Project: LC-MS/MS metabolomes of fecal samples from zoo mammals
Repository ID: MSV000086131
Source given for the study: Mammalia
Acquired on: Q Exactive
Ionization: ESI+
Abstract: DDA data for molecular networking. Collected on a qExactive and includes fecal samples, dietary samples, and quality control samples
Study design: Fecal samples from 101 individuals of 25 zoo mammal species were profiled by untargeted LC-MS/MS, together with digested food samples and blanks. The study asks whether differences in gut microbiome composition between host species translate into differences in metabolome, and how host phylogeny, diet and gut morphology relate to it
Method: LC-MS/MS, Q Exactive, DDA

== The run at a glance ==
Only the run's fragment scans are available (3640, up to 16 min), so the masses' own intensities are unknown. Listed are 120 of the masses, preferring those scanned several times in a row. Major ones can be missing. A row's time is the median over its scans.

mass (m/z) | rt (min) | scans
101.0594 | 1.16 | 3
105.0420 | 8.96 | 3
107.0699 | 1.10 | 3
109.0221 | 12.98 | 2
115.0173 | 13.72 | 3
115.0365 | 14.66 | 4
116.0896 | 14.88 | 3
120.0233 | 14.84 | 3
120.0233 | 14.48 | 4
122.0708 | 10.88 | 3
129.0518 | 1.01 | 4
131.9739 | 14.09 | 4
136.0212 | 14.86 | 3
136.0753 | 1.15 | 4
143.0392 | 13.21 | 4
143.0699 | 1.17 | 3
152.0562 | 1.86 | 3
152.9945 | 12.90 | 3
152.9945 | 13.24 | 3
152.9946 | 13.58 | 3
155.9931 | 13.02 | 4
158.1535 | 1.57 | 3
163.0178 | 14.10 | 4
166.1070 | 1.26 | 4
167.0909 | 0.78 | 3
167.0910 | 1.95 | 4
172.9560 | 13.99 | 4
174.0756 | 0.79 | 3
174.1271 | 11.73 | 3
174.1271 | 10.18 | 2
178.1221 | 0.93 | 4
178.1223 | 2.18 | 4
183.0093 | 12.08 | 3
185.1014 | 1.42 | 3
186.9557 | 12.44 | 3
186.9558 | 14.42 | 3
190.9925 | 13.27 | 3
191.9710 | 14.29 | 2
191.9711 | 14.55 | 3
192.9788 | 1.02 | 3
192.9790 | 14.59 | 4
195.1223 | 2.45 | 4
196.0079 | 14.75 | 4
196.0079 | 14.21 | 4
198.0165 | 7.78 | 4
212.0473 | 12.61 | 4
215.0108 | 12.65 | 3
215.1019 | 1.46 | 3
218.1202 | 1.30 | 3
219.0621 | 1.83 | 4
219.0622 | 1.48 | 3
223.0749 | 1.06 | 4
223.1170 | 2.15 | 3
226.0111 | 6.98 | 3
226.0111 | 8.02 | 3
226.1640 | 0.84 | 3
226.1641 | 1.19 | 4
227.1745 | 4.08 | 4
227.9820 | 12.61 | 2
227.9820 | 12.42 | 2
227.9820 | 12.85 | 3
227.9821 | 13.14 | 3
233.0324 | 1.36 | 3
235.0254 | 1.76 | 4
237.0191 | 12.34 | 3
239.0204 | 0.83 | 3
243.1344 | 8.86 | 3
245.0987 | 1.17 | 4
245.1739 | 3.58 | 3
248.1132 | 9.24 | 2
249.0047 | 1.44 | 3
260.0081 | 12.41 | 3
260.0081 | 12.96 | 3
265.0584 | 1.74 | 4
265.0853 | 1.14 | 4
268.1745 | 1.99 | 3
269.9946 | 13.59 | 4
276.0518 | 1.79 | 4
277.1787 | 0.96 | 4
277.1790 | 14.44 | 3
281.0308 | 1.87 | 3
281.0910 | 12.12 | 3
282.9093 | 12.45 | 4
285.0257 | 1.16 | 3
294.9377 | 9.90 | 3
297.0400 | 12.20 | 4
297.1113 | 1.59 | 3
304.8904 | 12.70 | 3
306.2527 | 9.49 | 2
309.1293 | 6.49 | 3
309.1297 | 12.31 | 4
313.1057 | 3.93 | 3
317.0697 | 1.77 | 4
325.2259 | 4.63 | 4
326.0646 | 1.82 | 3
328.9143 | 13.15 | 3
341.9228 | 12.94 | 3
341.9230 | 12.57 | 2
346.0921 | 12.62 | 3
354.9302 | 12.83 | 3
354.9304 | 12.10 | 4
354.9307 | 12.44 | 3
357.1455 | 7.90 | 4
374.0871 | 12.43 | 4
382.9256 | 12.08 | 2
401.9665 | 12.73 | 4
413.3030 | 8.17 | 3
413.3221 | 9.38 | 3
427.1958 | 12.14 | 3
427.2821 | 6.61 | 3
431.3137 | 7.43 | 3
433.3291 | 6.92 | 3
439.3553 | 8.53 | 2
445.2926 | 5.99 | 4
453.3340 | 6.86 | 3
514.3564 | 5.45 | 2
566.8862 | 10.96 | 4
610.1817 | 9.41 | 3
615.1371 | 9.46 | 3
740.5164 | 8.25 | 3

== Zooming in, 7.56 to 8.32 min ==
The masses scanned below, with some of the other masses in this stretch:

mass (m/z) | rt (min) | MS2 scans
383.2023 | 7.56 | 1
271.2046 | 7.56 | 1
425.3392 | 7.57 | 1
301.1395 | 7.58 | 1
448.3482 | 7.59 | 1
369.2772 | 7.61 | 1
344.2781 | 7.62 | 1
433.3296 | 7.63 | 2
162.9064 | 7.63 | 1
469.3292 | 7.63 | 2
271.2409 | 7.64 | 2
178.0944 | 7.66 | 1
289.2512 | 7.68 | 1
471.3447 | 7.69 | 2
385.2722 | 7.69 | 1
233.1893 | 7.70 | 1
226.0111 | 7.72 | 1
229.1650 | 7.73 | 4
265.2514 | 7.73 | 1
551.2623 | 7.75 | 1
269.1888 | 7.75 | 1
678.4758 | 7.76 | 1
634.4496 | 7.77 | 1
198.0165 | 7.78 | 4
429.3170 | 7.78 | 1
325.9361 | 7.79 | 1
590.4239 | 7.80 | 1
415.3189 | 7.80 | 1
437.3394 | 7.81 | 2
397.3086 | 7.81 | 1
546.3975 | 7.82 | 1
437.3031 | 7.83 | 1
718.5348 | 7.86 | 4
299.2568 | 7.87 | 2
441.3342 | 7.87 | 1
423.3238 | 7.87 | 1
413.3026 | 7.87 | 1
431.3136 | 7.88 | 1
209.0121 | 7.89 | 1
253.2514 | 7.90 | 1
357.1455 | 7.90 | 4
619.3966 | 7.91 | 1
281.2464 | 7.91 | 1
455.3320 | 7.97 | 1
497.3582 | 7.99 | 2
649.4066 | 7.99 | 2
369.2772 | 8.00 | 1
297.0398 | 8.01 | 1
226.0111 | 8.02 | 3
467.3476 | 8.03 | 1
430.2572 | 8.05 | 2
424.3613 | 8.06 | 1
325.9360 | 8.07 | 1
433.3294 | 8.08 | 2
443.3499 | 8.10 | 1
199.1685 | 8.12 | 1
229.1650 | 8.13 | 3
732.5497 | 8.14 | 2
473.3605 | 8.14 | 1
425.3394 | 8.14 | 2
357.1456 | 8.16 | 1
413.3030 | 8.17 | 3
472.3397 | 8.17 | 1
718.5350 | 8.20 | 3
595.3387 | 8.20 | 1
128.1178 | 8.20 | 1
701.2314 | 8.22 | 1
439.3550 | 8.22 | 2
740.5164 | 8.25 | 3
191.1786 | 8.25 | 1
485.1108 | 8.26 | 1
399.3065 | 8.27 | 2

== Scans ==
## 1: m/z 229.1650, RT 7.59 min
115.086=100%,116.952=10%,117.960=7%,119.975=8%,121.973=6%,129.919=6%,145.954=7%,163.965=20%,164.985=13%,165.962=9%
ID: Composition C10H21N4O2+; not identified further. Confidence 0.99.
Assigned peaks: 115.086 C5H11N2O+

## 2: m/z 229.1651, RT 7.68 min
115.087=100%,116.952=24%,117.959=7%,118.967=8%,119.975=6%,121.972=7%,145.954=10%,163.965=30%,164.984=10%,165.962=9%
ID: Composition C10H21N4O2+; not identified further. Confidence 0.99.
Assigned peaks: 115.087 C5H11N2O+

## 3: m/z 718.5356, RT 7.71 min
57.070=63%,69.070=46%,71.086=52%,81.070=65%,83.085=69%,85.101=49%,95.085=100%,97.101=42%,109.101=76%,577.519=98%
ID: [M+H]+ of PE 34:1, C39H76NO8P (rule-based lipid annotation).
Assigned peaks: 57.070 C4H9+ | 69.070 C5H9+ | 71.086 C5H11+ | 81.070 C6H9+ | 83.085 C6H11+ | 85.101 C6H13+ | 95.085 C7H11+ | 97.101 C7H13+ | 109.101 C8H13+ | 577.519 C37H69O4+

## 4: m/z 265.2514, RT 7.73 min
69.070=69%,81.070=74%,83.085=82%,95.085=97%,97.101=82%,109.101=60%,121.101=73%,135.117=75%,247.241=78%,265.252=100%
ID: Composition C18H33O+; not identified further. Confidence 1.00.
Assigned peaks: 69.070 C5H9+ | 81.070 C6H9+ | 83.085 C6H11+ | 95.085 C7H11+ | 97.101 C7H13+ | 109.101 C8H13+ | 121.101 C9H13+ | 135.117 C10H15+ | 247.241 C18H31+ (H2O lost) | 265.252 precursor

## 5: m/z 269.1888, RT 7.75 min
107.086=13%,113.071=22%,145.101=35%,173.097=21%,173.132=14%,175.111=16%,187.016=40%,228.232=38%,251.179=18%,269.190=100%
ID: Ion formula probably C19H25O+. May be an in-source fragment. Confidence 0.84.
Assigned peaks: 107.086 C8H11+ | 145.101 C11H13+ | 173.097 C12H13O+ (C7H12 lost) | 173.132 C13H17+ (C6H8O lost) | 175.111 C12H15O+ (C7H10 lost) | 251.179 C19H23+ (H2O lost) | 269.190 precursor

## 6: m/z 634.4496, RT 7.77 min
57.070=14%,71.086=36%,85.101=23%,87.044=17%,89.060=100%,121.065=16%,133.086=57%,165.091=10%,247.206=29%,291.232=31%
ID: [M+NH4]+ of Nonoxynol-9 (C33H60O10); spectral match. CCCCCCCCCc1ccc(OCCOCCOCCOCCOCCOCCOCCOCCOCCO)cc1.
Assigned peaks: 57.070 C4H9+ from *CCCC | 71.086 C5H11+ from *CCCCC | 85.101 C6H13+ from *CCCCCC | 87.044 C4H7O2+ | 89.060 C4H9O2+ from *CCOCCO | 121.065 C8H9O+ | 133.086 C6H13O3+ from *CCOCCOCCO | 165.091 C10H13O2+ | 247.206 C17H27O+ from *CCOc1ccc(CCCCCCCCC)cc1 | 291.232 C19H31O2+ from *CCOCCOc1ccc(CCCCCCCCC)cc1

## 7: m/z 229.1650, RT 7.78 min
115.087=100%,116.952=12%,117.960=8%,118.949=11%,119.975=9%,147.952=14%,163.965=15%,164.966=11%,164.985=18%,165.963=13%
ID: Composition C10H21N4O2+; not identified further. Confidence 0.99.
Assigned peaks: 115.087 C5H11N2O+

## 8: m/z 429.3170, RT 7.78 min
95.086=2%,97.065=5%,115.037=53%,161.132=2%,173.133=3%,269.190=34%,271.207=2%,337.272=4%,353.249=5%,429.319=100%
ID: Ion formula probably C22H46NaO6+. This scan alone may not settle the call. Confidence 0.73.
Assigned peaks: 97.065 C6H9O+ | 115.037 C3H8NaO3+ | 173.133 C13H17+ | 429.319 precursor

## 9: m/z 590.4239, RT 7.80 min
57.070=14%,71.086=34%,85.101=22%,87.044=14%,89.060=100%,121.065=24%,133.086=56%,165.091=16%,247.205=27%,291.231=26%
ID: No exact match. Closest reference: Nonoxynol-9, CCCCCCCCCc1ccc(OCCOCCOCCOCCOCCOCCOCCOCCOCCO)cc1 ([M+NH4]+ 634.4525), shifted by -44.0262 (-C2H4O). So [M+NH4]+ of C31H56O9. The formula is firmer than the structure.
Assigned peaks: 57.070 C4H9+ | 71.086 C5H11+ | 85.101 C6H13+ | 87.044 C4H7O2+ | 121.065 C8H9O+ | 165.091 C10H13O2+ | 247.205 C17H27O+ | 291.231 C19H31O2+

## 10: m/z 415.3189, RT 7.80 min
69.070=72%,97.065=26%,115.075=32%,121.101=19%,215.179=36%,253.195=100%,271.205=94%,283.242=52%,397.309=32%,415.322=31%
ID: Composition C27H43O3+; not identified further. Confidence 1.00.
Assigned peaks: 69.070 C5H9+ | 97.065 C6H9O+ | 115.075 C6H11O2+ | 121.101 C9H13+ | 215.179 C16H23+ | 253.195 C19H25+ | 271.205 C19H27O+ | 283.242 C21H31+ | 397.309 C27H41O2+ (H2O lost) | 415.322 precursor
Chance of each structure for C27H42O3 [M+H]+: Smilagenone, CC1CCC2(OC1)OC1CC3C4CCC5CC(=O)CCC5(C)C4CCC3(C)C1C2C (22%) | CC1CCC2(OC1)OC1C(=O)C3C4CCC5CCCCC5(C)C4CCC3(C)C1C2C (4%) | none of these (74%)

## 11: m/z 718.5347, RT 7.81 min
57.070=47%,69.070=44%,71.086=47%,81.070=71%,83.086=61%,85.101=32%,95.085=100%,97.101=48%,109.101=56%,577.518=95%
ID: Fragments are those of a phosphatidylethanolamine. Mass fits PE 34:1, C39H76NO8P, as [M+H]+.
Assigned peaks: 57.070 C4H9+ | 69.070 C5H9+ | 71.086 C5H11+ | 81.070 C6H9+ | 83.086 C6H11+ | 85.101 C6H13+ | 95.085 C7H11+ | 97.101 C7H13+ | 109.101 C8H13+ | 577.518 C37H69O4+

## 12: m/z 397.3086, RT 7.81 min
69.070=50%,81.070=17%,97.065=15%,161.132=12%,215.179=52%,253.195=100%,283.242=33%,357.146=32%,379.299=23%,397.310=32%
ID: Composition C27H41O2+; not identified further. Confidence 1.00.
Assigned peaks: 69.070 C5H9+ | 81.070 C6H9+ | 97.065 C6H9O+ | 161.132 C12H17+ | 215.179 C16H23+ | 253.195 C19H25+ | 283.242 C21H31+ | 379.299 C27H39O+ (H2O lost) | 397.310 precursor

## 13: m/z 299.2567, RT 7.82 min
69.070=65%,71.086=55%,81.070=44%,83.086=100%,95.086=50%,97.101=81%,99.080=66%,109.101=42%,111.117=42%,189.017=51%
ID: Composition C18H35O3+; not identified further. Confidence 1.00.
Assigned peaks: 69.070 C5H9+ | 71.086 C5H11+ | 81.070 C6H9+ | 83.086 C6H11+ | 95.086 C7H11+ | 97.101 C7H13+ | 99.080 C6H11O+ | 109.101 C8H13+ | 111.117 C8H15+

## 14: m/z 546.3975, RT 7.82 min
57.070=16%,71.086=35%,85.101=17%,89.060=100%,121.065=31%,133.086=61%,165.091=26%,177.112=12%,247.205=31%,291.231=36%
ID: Likely formula C29H52O8 ([M+NH4]+, ion C29H56NO8+). Confidence 0.98. Class: Phenol ethers.
Assigned peaks: 57.070 C4H9+ | 71.086 C5H11+ | 85.101 C6H13+ | 121.065 C8H9O+ | 165.091 C10H13O2+ | 247.205 C17H27O+ | 291.231 C19H31O2+
Chance of each structure for C29H52O8 [M+NH4]+: CCCCCCCCCc1ccc(OCCOCCOCCOCCOCCOCCOCCO)cc1 (49%) | CCCCCCC(C)(C)c1ccc(OCCOCCOCCOCCOCCOCCOCCO)cc1 (6%) | CCC(C)CCC(CC)c1ccc(OCCOCCOCCOCCOCCOCCOCCO)cc1 (5%) | CC(C)CCCCCCc1ccc(OCCOCCOCCOCCOCCOCCOCCO)cc1 (3%) | none of these (37%)

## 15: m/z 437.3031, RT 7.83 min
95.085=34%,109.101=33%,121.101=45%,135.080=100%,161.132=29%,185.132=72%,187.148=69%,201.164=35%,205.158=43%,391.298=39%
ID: Composition C29H41O3+; not identified further. Confidence 0.99.
Assigned peaks: 95.085 C7H11+ | 109.101 C8H13+ | 121.101 C9H13+ | 135.080 C9H11O+ | 161.132 C12H17+ | 185.132 C14H17+ | 187.148 C14H19+ | 201.164 C15H21+ | 205.158 C14H21O+ | 391.298 C28H39O+ (CH2O2 lost)

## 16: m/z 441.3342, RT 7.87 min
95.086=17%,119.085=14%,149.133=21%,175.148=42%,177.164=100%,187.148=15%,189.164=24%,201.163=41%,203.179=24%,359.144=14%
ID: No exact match. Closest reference: arjunic acid, CC1(C)CCC2(C(=O)O)CCC3(C)C(=CCC4C5(C)CC(O)C(O)C(C)(C)C5CCC43C)C2C1O ([M+H-H2O]+ 471.3469), shifted by -30.0106 (-CH2O). That gives C29H45O3+. The link is tentative.
Assigned peaks: 95.086 C7H11+ | 119.085 C9H11+ | 149.133 C11H17+ | 175.148 C13H19+ | 177.164 C13H21+ | 187.148 C14H19+ | 189.164 C14H21+ | 201.163 C15H21+ | 203.179 C15H23+

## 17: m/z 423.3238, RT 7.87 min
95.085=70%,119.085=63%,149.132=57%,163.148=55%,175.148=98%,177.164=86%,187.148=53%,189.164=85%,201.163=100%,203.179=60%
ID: Composition C29H43O2+; not identified further. Confidence 1.00. Class: Prenol lipids.
Assigned peaks: 95.085 C7H11+ | 119.085 C9H11+ | 149.132 C11H17+ | 163.148 C12H19+ | 175.148 C13H19+ | 177.164 C13H21+ | 187.148 C14H19+ | 189.164 C14H21+ | 201.163 C15H21+ | 203.179 C15H23+

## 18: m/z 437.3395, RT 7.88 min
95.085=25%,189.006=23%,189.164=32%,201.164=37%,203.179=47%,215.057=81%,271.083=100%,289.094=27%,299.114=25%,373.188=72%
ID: Ion formula probably C30H45O2+. Much of the strong signal is not assigned to this ion.

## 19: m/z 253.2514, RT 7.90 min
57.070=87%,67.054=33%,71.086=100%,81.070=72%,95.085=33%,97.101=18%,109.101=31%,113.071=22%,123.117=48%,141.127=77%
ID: Composition C17H33O+; not identified further. Confidence 1.00. Class: Fatty Acyls.
Assigned peaks: 57.070 C4H9+ | 67.054 C5H7+ | 71.086 C5H11+ | 81.070 C6H9+ | 95.085 C7H11+ | 97.101 C7H13+ | 109.101 C8H13+ | 123.117 C9H15+ | 141.127 C9H17O+

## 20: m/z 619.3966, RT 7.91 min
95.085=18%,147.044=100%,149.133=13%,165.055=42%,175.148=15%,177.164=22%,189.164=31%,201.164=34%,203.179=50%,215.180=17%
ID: Tentatively 3-O-cis-Coumaroylmaslinic acid, CC1(C)CCC2(C(=O)O)CCC3(C)C(=CCC4C5(C)CC(O)C(OC(=O)C=Cc6ccc(O)cc6)C(C)(C)C5CCC43C)C2C1 or a related isomer (C39H54O6, [M+H]+). Confidence 0.52.
Assigned peaks: 95.085 C7H11+ | 147.044 C9H7O2+ | 149.133 C11H17+ | 165.055 C9H9O3+ | 175.148 C13H19+ | 177.164 C13H21+ | 189.164 C14H21+ | 201.164 C15H21+ | 203.179 C15H23+ | 215.180 C16H23+
Chance of each structure for C39H54O6 [M+H]+: 3-O-cis-Coumaroylmaslinic acid, CC1(C)CCC2(C(=O)O)CCC3(C)C(=CCC4C5(C)CC(O)C(OC(=O)C=Cc6ccc(O)cc6)C(C)(C)C5CCC43C)C2C1 (17%) | CC1CCC2(C(=O)O)CCC3(C)C(=CCC4C5(C)CC(O)C(OC(=O)C=Cc6ccc(O)cc6)C(C)(C)C5CCC43C)C2C1C (9%) | none of these (74%)

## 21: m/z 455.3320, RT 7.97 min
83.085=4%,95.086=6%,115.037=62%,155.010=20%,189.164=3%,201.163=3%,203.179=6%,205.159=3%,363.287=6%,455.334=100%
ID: Likely formula C24H48O6 ([M+Na]+, ion C24H48NaO6+). Confidence 0.91.
Assigned peaks: 83.085 C6H11+ | 95.086 C7H11+ | 115.037 C3H8NaO3+ | 189.164 C14H21+ | 201.163 C15H21+ | 203.179 C15H23+ | 205.159 C14H21O+ | 363.287 C21H40NaO3+ (C3H8O3 lost) | 455.334 precursor

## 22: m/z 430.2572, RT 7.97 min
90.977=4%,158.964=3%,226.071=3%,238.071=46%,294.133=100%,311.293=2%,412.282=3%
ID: Likely formula C25H35NO5 ([M+H]+, ion C25H36NO5+). Confidence 0.71.
Assigned peaks: 238.071 C11H12NO5+ | 294.133 C15H20NO5+

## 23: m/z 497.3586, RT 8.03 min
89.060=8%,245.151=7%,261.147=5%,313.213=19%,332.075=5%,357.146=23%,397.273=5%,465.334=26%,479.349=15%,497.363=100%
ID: Ion formula probably C30H50NaO4+. Confidence 0.67.
Assigned peaks: 245.151 C14H22NaO2+ | 261.147 C14H22NaO3+ | 313.213 C19H30NaO2+ | 465.334 C29H46NaO3+ (CH4O lost) | 479.349 C30H48NaO3+ (H2O lost) | 497.363 precursor

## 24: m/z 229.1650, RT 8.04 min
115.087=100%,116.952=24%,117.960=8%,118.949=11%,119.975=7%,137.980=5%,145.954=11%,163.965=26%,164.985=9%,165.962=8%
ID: Composition C10H21N4O2+; not identified further. Confidence 0.99.
Assigned peaks: 115.087 C5H11N2O+

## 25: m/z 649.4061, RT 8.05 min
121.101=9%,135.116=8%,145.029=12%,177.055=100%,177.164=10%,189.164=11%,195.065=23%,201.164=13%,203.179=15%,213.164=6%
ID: Tentatively Eucalyptolic acid, COc1cc(C=CC(=O)OC2C(O)CC3(C)C(CCC4(C)C3CC=C3C5CC(C)(C)CCC5(C(=O)O)CCC34C)C2(C)C)ccc1O or a related isomer (C40H56O7, [M+H]+). Confidence 0.52.
Assigned peaks: 121.101 C9H13+ | 135.116 C10H15+ | 145.029 C9H5O2+ | 177.055 C10H9O3+ | 177.164 C13H21+ | 189.164 C14H21+ | 195.065 C10H11O4+ | 201.164 C15H21+ | 203.179 C15H23+ | 213.164 C16H21+

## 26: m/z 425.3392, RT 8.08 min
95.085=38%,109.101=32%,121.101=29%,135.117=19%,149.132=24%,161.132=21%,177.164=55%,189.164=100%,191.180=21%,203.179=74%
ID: Composition C29H45O2+; not identified further. Confidence 1.00.
Assigned peaks: 95.085 C7H11+ | 109.101 C8H13+ | 121.101 C9H13+ | 135.117 C10H15+ | 149.132 C11H17+ | 161.132 C12H17+ | 177.164 C13H21+ | 189.164 C14H21+ | 191.180 C14H23+ | 203.179 C15H23+

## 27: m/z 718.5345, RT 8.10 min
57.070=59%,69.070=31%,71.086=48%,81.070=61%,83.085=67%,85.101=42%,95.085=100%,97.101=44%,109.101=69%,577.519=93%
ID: PE 34:1, C39H76NO8P, [M+H]+; phosphatidylethanolamine by its class-specific fragments. Only the total of carbons and double bonds is known.
Assigned peaks: 57.070 C4H9+ | 69.070 C5H9+ | 71.086 C5H11+ | 81.070 C6H9+ | 83.085 C6H11+ | 85.101 C6H13+ | 95.085 C7H11+ | 97.101 C7H13+ | 109.101 C8H13+ | 577.519 C37H69O4+

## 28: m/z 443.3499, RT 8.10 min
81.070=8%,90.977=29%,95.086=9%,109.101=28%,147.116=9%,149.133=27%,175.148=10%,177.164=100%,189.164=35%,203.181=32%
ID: Likely formula C29H46O3 ([M+H]+, ion C29H47O3+). Confidence 0.83.
Assigned peaks: 81.070 C6H9+ | 95.086 C7H11+ | 109.101 C8H13+ | 147.116 C11H15+ | 149.133 C11H17+ | 175.148 C13H19+ | 177.164 C13H21+ | 189.164 C14H21+

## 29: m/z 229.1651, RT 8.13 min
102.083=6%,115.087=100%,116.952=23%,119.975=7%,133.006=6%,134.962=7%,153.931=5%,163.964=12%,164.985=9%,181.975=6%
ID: Composition C10H21N4O2+; not identified further. Confidence 0.99.
Assigned peaks: 115.087 C5H11N2O+

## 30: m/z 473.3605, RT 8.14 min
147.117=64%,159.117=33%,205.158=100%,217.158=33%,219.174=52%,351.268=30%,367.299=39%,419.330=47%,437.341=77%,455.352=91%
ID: Composition C30H49O4+; not identified further. Confidence 0.99.
Assigned peaks: 147.117 C11H15+ | 159.117 C12H15+ | 205.158 C14H21O+ | 217.158 C15H21O+ | 219.174 C15H23O+ | 367.299 C26H39O+ | 419.330 C30H43O+ (3 H2O lost) | 437.341 C30H45O2+ (2 H2O lost) | 455.352 C30H47O3+ (H2O lost)

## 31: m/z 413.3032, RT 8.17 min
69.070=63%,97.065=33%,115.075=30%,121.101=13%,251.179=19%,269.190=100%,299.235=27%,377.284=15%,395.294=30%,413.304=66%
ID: Composition C27H41O3+; not identified further. Confidence 1.00.
Assigned peaks: 69.070 C5H9+ | 97.065 C6H9O+ | 115.075 C6H11O2+ | 121.101 C9H13+ | 251.179 C19H23+ | 269.190 C19H25O+ | 377.284 C27H37O+ (2 H2O lost) | 395.294 C27H39O2+ (H2O lost) | 413.304 precursor

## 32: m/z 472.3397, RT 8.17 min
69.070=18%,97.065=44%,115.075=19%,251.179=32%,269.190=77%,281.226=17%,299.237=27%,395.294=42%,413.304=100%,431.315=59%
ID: Ion formula probably C29H46NO4+. Confidence 0.53.
Assigned peaks: 69.070 C5H9+ | 97.065 C6H9O+ | 115.075 C6H11O2+ | 251.179 C19H23+ | 269.190 C19H25O+ | 281.226 C21H29+ | 299.237 C21H31O+ | 395.294 C27H39O2+ (C2H7NO2 lost) | 413.304 C27H41O3+ (C2H5NO lost) | 431.315 C27H43O4+ (C2H3N lost)

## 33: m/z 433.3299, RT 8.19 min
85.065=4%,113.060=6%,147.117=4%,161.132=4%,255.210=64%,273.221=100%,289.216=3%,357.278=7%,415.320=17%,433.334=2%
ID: Tentatively Barbourgenin, CC1C2C(CC3C4CCC5CC(O)CCC5(C)C4CCC32C)OC12CCC(CO)CO2 or a related isomer (C27H44O4, [M+H]+). Confidence 0.51.
Assigned peaks: 113.060 C6H9O2+ | 161.132 C12H17+ | 255.210 C19H27+ | 273.221 C19H29O+ | 357.278 C24H37O2+ (C3H8O2 lost) | 415.320 C27H43O3+ (H2O lost) | 433.334 precursor
Chance of each structure for C27H44O4 [M+H]+: Barbourgenin, CC1C2C(CC3C4CCC5CC(O)CCC5(C)C4CCC32C)OC12CCC(CO)CO2 (5%) | CC1C2C(CC3C4CCC5CC(O)CCC5(C)C4CCC32C)OC12CCC(C)(O)CO2 (5%) | CC1COC2(OC3CC4C5CCC6CC(O)CCC6(C)C5CCC4(C)C3C2C)C(O)C1 (4%) | CC1COC(C2(O)OC3CC4C5CCC6CC(O)CCC6(C)C5CCC4(C)C3C2C)C1 (3%) | none of these (83%)

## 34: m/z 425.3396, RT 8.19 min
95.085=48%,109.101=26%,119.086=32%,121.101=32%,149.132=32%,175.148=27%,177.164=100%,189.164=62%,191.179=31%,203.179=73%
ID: Comes out with scan 28, and the two masses fit one molecule, C29H46O3, as [M+H]+ there and [M+H-H2O]+ here. That would make the ion C29H45O2+.
Assigned peaks: 95.085 C7H11+ | 109.101 C8H13+ | 119.086 C9H11+ | 121.101 C9H13+ | 149.132 C11H17+ | 175.148 C13H19+ | 177.164 C13H21+ | 189.164 C14H21+ | 191.179 C14H23+ | 203.179 C15H23+

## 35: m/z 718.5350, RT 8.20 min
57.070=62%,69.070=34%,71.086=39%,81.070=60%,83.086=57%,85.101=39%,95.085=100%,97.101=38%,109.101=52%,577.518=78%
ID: phosphatidylethanolamine; PE 34:1; C39H76NO8P; [M+H]+.
Assigned peaks: 57.070 C4H9+ | 69.070 C5H9+ | 71.086 C5H11+ | 81.070 C6H9+ | 83.086 C6H11+ | 85.101 C6H13+ | 95.085 C7H11+ | 97.101 C7H13+ | 109.101 C8H13+ | 577.518 C37H69O4+

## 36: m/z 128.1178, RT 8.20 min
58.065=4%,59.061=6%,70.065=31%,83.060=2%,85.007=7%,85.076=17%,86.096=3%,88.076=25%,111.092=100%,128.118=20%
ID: Composition C6H14N3+; not identified further. Confidence 1.00.
Assigned peaks: 58.065 C3H8N+ (C3H6N2 lost) | 59.061 C2H7N2+ (C4H7N lost) | 70.065 C4H8N+ (C2H6N2 lost) | 85.076 C4H9N2+ (C2H5N lost) | 111.092 C6H11N2+ (NH3 lost) | 128.118 precursor
Chance of each structure for C6H13N3 [M+H]+: 2-(2-methyl-4,5-dihydroimidazol-1-yl)ethanamine, CC1=NCCN1CCN (10%) | none of these (90%)

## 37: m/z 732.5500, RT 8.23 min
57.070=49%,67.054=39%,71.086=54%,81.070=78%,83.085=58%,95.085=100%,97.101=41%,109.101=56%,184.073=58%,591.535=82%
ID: Composition C40H79NO8P+; not identified further. Confidence 1.00. Class: Glycerophospholipids.
Assigned peaks: 57.070 C4H9+ | 67.054 C5H7+ | 71.086 C5H11+ | 81.070 C6H9+ | 83.085 C6H11+ | 95.085 C7H11+ | 97.101 C7H13+ | 109.101 C8H13+ | 184.073 C5H15NO4P+ | 591.535 C38H71O4+

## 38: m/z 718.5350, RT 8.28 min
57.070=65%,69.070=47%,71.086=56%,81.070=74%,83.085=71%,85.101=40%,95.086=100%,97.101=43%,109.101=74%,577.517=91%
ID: [M+H]+ of PE 34:1, C39H76NO8P (rule-based lipid annotation). Sum composition; the individual chains are not resolved.
Assigned peaks: 57.070 C4H9+ | 69.070 C5H9+ | 71.086 C5H11+ | 81.070 C6H9+ | 83.085 C6H11+ | 85.101 C6H13+ | 95.086 C7H11+ | 97.101 C7H13+ | 109.101 C8H13+ | 577.517 C37H69O4+

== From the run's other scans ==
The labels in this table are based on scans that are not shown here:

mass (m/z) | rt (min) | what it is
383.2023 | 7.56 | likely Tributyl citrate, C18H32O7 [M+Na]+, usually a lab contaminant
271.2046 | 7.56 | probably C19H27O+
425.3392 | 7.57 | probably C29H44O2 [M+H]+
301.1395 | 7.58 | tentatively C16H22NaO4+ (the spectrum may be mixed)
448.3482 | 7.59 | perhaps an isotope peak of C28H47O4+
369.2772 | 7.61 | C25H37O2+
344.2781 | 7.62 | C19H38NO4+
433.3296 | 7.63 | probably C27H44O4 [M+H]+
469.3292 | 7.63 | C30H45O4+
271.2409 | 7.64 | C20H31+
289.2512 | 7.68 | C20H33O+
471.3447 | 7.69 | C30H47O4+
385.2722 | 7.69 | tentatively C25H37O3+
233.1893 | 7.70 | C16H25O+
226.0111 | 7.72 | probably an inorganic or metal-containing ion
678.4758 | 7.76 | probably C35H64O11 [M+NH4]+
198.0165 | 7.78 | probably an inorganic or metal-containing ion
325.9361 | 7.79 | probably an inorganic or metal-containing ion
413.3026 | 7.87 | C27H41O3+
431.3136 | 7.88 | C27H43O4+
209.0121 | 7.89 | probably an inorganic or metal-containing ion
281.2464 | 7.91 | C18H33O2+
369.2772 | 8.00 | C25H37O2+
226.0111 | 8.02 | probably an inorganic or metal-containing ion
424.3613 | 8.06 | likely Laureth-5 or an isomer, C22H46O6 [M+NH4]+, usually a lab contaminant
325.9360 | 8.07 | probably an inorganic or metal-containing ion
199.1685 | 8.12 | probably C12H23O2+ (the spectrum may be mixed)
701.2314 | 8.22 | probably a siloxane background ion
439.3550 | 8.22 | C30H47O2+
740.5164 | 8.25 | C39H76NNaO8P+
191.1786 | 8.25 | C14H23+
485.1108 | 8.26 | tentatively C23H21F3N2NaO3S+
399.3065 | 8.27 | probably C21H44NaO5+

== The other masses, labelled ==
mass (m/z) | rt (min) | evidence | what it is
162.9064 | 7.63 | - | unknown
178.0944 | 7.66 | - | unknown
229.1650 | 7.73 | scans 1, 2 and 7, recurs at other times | C10H21N4O2+ (perhaps background, or a peak's tail)
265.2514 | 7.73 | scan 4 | C18H33O+
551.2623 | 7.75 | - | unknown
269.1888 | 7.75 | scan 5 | tentatively C19H25O+
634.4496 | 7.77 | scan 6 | putatively Nonoxynol-9, C33H60O10 [M+NH4]+, usually a lab contaminant
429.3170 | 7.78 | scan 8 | tentatively C22H46NaO6+
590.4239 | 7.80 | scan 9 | probably C31H56O9 [M+NH4]+
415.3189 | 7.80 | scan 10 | C27H43O3+
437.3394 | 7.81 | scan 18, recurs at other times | tentatively C30H45O2+ (the spectrum may be mixed) (perhaps background, or a peak's tail)
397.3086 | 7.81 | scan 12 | C27H41O2+
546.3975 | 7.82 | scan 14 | probably C29H52O8 [M+NH4]+
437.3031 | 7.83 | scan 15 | C29H41O3+
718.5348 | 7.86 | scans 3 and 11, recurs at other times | PE 34:1, C39H76NO8P [M+H]+ (perhaps background, or a peak's tail)
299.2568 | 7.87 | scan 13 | C18H35O3+
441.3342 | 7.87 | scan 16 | C29H45O3+
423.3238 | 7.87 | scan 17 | C29H43O2+
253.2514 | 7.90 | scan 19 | C17H33O+
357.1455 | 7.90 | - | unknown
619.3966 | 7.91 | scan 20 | tentatively 3-O-cis-Coumaroylmaslinic acid or an isomer, C39H54O6 [M+H]+
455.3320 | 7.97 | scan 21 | probably C24H48O6 [M+Na]+
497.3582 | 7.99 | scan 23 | tentatively C30H50NaO4+
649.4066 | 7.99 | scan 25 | tentatively Eucalyptolic acid or an isomer, C40H56O7 [M+H]+
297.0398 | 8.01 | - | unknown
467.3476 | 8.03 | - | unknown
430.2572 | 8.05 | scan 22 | probably C25H35NO5 [M+H]+
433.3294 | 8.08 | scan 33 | tentatively Barbourgenin or an isomer, C27H44O4 [M+H]+
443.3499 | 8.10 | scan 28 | probably C29H46O3 [M+H]+
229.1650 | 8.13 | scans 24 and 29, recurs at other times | C10H21N4O2+ (perhaps background, or a peak's tail)
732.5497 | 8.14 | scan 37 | C40H79NO8P+
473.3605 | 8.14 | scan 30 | C30H49O4+
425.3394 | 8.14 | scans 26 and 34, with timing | probably [M+H-H2O]+ of the molecule that gives 443.3499 (C29H46O3)
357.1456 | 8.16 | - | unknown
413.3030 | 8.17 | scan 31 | C27H41O3+
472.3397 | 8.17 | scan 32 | tentatively C29H46NO4+
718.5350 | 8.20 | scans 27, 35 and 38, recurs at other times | PE 34:1, C39H76NO8P [M+H]+ (perhaps background, or a peak's tail)
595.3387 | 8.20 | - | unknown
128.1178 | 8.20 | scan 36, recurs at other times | C6H14N3+ (perhaps background, or a peak's tail)

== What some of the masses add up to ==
- At 8.10 min, 2 masses probably come from one molecule, C29H46O3: 443.3499 [M+H]+ and 425.3394 [M+H-H2O]+.